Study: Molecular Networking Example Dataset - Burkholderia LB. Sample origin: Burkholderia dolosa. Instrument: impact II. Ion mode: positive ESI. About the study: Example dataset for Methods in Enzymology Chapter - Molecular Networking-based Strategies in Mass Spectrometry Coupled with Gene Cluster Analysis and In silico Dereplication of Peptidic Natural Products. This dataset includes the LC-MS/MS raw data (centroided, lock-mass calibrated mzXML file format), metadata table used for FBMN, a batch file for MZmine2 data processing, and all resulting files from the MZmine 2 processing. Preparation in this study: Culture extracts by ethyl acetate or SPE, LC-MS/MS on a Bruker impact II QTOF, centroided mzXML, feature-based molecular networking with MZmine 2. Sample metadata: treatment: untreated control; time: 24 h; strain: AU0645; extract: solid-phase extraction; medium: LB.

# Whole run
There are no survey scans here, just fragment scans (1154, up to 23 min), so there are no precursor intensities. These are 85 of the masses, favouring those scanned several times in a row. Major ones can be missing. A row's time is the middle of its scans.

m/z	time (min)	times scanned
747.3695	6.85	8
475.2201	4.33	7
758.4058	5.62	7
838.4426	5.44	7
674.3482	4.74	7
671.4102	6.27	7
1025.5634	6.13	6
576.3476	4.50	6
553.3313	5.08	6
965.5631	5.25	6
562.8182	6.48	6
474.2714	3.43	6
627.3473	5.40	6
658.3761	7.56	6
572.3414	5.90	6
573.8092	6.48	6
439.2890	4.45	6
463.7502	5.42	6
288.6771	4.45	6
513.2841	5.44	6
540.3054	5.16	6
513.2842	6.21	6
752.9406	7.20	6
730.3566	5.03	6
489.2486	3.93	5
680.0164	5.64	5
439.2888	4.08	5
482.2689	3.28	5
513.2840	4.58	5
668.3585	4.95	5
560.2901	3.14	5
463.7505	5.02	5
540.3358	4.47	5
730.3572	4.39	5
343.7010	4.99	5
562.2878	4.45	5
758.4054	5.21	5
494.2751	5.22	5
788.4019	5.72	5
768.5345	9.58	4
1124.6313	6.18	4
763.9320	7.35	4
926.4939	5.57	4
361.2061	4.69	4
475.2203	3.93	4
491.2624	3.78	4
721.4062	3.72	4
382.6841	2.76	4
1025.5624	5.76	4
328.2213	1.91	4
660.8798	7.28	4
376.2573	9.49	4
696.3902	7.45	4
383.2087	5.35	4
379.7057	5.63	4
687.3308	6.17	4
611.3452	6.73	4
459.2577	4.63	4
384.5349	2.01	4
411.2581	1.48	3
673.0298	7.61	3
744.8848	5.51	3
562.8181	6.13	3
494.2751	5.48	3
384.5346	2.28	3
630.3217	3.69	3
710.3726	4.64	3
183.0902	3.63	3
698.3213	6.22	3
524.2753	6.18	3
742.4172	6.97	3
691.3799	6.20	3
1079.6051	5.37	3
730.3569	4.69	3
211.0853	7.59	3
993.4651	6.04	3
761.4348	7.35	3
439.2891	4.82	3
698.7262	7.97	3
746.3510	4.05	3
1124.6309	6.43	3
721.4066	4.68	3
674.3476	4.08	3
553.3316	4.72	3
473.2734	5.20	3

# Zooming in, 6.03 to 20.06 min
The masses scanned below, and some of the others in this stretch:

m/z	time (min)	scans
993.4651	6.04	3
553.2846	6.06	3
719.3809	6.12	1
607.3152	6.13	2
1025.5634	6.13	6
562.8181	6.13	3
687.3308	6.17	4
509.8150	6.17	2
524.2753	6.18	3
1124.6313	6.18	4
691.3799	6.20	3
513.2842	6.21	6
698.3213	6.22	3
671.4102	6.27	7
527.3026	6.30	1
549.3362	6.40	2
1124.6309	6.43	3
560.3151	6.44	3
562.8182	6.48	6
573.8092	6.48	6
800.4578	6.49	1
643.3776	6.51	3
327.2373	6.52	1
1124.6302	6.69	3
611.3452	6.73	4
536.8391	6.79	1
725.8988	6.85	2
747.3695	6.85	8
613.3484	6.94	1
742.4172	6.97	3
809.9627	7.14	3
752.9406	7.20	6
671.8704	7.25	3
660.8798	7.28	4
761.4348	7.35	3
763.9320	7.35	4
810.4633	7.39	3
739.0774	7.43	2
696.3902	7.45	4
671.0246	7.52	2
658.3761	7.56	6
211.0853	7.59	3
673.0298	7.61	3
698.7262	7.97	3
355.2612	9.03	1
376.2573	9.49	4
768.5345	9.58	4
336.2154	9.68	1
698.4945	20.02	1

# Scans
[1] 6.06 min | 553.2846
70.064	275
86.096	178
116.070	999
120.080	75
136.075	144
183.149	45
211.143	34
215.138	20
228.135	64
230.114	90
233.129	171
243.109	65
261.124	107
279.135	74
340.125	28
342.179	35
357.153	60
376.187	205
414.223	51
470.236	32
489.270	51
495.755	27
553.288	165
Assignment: By mass alone: 116.070 C5H10NO2+, 86.096 C5H12N+, 70.064 C4H8N+. Often a marker: 86.096 (leucine or isoleucine immonium), 70.064 (proline immonium); isomers are possible.

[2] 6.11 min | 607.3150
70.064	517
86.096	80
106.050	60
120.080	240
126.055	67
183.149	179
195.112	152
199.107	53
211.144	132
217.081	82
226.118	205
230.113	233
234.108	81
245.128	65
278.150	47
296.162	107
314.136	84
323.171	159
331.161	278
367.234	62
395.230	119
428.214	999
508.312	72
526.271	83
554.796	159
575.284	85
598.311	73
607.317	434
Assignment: By mass alone: 86.096 C5H12N+, 70.064 C4H8N+. Often a marker: 70.064 (proline immonium); isomers are possible.

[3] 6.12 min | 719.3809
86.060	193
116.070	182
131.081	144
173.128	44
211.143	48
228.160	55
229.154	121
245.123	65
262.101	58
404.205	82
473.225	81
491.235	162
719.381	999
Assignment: By mass alone: 116.070 C5H10NO2+, 86.060 C4H8NO+.

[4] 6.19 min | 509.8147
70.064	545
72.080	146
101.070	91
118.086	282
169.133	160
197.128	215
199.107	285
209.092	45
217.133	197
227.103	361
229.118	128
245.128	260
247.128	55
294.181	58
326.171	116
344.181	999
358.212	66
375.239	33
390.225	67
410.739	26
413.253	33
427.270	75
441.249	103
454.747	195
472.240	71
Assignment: By mass alone: 118.086 C5H12NO2+, 101.070 C4H9N2O+, 72.080 C4H10N+, 70.064 C4H8N+. Often a marker: 70.064 (proline immonium); isomers are possible.

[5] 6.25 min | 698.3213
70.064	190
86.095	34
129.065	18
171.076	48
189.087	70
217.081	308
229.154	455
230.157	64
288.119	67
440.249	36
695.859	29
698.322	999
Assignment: By mass alone: 86.095 C5H12N+, 70.064 C4H8N+. Often a marker: 70.064 (proline immonium); isomers are possible.

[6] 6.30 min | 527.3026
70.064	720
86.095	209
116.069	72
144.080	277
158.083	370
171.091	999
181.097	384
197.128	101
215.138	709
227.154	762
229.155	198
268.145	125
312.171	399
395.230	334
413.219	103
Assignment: By mass alone: 116.069 C5H10NO2+, 86.095 C5H12N+, 70.064 C4H8N+. Often a marker: 86.095 (leucine or isoleucine immonium), 70.064 (proline immonium); isomers are possible.

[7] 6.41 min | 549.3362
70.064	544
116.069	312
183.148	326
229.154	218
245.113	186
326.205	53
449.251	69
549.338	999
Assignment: By mass alone: 116.069 C5H10NO2+, 70.064 C4H8N+. Often a marker: 70.064 (proline immonium); isomers are possible.

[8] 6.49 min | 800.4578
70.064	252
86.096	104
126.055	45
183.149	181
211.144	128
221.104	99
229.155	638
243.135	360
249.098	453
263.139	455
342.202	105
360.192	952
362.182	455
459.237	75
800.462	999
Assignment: By mass alone: 86.096 C5H12N+, 70.064 C4H8N+. Often a marker: 70.064 (proline immonium); isomers are possible.

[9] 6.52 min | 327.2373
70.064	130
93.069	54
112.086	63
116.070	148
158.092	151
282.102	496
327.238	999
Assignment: C16H31N4O3+; most likely C16H30N4O3 as [M+H]+. No structure assigned.
Peaks:
  70.064 C4H8N+
  93.069 C7H9+
  112.086 C5H10N3+
  116.070 C5H10NO2+
  158.092 C6H12N3O2+
  327.238 C16H31N4O3+ (precursor)

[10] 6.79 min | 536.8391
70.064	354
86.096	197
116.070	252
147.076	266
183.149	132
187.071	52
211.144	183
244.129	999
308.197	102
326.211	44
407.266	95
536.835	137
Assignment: By mass alone: 116.070 C5H10NO2+, 86.096 C5H12N+, 70.064 C4H8N+. Often a marker: 86.096 (leucine or isoleucine immonium), 70.064 (proline immonium); isomers are possible.

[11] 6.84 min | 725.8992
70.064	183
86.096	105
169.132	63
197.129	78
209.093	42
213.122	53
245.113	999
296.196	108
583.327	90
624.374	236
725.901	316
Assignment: By mass alone: 86.096 C5H12N+, 70.064 C4H8N+. Often a marker: 70.064 (proline immonium); isomers are possible.

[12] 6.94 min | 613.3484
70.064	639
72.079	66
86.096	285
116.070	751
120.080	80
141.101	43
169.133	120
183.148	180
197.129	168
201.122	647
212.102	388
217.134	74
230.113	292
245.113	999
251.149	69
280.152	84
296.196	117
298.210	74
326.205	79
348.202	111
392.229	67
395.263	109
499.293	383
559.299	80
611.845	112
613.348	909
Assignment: By mass alone: 116.070 C5H10NO2+, 86.096 C5H12N+, 72.079 C4H10N+, 70.064 C4H8N+. Often a marker: 86.096 (leucine or isoleucine immonium), 70.064 (proline immonium); isomers are possible.

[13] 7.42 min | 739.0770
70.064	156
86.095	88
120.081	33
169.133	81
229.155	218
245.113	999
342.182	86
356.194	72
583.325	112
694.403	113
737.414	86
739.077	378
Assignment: By mass alone: 86.095 C5H12N+, 70.064 C4H8N+. Often a marker: 70.064 (proline immonium); isomers are possible.

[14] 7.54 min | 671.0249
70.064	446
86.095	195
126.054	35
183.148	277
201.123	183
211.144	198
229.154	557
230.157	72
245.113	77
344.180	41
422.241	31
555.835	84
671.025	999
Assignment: By mass alone: 86.095 C5H12N+, 70.064 C4H8N+. Often a marker: 86.095 (leucine or isoleucine immonium), 70.064 (proline immonium); isomers are possible.

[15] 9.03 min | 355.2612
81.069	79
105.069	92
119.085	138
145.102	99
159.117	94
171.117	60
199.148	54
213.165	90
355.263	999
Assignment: Ion formula probably C24H35O2+.
Peaks:
  81.069 C6H9+
  105.069 C8H9+
  119.085 C9H11+
  145.102 C11H13+
  159.117 C12H15+
  171.117 C13H15+
  199.148 C15H19+
  213.165 C16H21+
  355.263 C24H35O2+ (precursor)

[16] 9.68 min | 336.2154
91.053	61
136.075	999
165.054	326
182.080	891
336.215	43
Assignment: [M+H]+ of C19H29NO4, probably C10:0 N-Acyl Tyrosine, CCCCCCCCCC(=O)NC(Cc1ccc(O)cc1)C(=O)O. Class: Carboxylic acids and derivatives.
Chance of each structure for C19H29NO4 [M+H]+:
  C10:0 N-Acyl Tyrosine, CCCCCCCCCC(=O)NC(Cc1ccc(O)cc1)C(=O)O 0.75
  none of these 0.25
Peaks:
  91.053 C7H7+ benzyl/tropylium
  136.075 C8H10NO+ tyrosine immonium
  165.054 C9H9O3+ (piece *C(Cc1ccc(O)cc1)C(=O)O)
  182.080 C9H12NO3+ (piece *NC(Cc1ccc(O)cc1)C(=O)O)
  336.215 C19H30NO4+ (precursor)

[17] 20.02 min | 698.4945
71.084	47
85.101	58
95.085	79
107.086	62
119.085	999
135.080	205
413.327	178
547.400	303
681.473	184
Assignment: Ion formula probably C42H68NO7+.
Chance of each structure for C42H64O7 [M+NH4]+:
  CCCCCCCCCCCCCCCCCC(=O)OCC(O)C1OC(c2ccc(C)c(C)c2)OC2COC(c3ccc(C)c(C)c3)OC21 0.33
  none of these 0.67
Peaks:
  71.084 C5H11+
  85.101 C6H13+
  95.085 C7H11+
  107.086 C8H11+
  119.085 C9H11+
  135.080 C9H11O+
  413.327 C24H45O5+
  547.400 C33H55O6+
  681.473 C42H65O7+ (loss of NH3)

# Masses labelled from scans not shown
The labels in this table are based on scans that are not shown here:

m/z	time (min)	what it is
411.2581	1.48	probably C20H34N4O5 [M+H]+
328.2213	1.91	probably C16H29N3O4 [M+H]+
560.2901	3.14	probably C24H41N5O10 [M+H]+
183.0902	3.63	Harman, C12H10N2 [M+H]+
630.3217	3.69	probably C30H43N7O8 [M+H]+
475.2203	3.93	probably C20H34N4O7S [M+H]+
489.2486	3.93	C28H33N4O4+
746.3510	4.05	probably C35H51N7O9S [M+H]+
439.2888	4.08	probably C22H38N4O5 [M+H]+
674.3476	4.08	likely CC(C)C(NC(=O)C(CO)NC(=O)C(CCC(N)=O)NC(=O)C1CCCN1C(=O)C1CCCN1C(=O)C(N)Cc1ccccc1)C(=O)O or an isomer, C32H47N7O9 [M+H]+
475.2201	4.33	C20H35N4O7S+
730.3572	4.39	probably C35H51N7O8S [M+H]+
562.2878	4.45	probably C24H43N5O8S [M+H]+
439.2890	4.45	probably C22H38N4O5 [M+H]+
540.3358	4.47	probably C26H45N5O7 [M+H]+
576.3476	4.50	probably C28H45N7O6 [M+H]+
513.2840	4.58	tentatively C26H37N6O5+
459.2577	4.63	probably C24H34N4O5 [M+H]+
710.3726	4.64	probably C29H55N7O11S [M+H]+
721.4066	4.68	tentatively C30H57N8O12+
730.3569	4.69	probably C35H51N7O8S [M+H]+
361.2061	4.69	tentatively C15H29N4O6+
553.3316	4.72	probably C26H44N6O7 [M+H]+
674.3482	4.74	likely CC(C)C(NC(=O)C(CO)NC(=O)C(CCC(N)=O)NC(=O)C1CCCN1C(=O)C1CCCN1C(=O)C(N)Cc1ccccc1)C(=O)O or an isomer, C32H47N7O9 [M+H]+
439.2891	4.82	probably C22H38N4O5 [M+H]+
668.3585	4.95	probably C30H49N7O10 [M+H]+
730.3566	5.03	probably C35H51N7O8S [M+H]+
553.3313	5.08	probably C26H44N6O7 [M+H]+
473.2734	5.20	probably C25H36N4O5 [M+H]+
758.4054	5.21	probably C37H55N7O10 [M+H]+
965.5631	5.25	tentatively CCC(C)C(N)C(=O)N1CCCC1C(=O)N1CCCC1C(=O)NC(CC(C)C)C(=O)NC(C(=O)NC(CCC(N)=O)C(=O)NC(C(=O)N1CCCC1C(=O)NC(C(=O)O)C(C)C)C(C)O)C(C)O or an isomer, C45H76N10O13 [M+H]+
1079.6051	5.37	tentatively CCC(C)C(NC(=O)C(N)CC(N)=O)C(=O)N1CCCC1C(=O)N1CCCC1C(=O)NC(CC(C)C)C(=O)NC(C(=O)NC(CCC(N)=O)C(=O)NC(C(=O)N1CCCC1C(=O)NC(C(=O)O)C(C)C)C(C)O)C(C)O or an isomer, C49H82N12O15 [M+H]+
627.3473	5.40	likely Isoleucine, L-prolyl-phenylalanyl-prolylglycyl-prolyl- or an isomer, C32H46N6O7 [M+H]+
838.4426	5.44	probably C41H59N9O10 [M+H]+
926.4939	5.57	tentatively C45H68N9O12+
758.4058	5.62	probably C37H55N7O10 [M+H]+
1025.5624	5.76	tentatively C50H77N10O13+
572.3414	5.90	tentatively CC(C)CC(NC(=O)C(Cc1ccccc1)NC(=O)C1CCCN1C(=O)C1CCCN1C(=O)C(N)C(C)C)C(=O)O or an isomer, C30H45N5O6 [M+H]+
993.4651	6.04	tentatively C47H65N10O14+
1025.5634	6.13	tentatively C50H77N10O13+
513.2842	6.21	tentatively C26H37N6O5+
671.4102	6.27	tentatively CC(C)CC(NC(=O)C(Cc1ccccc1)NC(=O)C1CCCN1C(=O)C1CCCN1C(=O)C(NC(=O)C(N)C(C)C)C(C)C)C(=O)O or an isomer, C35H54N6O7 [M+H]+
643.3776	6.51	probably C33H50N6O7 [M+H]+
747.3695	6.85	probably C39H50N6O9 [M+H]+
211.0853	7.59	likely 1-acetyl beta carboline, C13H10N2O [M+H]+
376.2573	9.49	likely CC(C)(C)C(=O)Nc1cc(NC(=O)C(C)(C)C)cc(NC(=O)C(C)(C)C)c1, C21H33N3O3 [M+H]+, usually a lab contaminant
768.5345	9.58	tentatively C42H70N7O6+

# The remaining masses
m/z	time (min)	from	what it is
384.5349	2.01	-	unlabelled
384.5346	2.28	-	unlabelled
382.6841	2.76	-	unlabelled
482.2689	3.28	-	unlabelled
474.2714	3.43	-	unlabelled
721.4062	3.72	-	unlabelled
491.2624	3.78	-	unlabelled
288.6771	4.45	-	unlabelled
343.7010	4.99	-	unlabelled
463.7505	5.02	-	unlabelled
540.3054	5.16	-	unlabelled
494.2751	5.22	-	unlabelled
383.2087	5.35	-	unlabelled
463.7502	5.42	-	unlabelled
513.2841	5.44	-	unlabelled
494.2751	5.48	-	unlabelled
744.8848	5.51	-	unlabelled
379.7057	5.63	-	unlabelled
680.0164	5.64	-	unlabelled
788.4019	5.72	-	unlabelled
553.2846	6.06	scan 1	unlabelled
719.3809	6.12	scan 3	unlabelled
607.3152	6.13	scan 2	unlabelled
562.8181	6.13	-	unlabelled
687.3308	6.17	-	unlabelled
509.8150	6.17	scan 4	unlabelled
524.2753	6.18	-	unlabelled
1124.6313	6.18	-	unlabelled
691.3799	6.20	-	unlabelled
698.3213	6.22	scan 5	unlabelled
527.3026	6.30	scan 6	unlabelled
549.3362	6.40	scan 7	unlabelled
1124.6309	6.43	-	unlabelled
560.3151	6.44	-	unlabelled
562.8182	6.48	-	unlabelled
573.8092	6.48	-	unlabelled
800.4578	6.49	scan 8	unlabelled
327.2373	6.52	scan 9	probably C16H30N4O3 [M+H]+
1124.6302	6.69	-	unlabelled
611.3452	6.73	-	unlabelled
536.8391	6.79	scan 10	unlabelled
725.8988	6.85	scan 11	unlabelled
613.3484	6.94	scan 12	unlabelled
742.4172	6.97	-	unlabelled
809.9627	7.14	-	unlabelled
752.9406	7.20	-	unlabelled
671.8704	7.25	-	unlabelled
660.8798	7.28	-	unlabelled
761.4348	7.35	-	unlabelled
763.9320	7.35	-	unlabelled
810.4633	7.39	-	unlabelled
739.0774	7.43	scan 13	unlabelled
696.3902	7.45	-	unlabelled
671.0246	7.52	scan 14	unlabelled
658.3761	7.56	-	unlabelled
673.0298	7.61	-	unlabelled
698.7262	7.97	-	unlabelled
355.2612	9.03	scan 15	tentatively C24H35O2+
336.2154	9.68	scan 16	likely C10:0 N-Acyl Tyrosine, C19H29NO4 [M+H]+
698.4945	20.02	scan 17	tentatively C42H68NO7+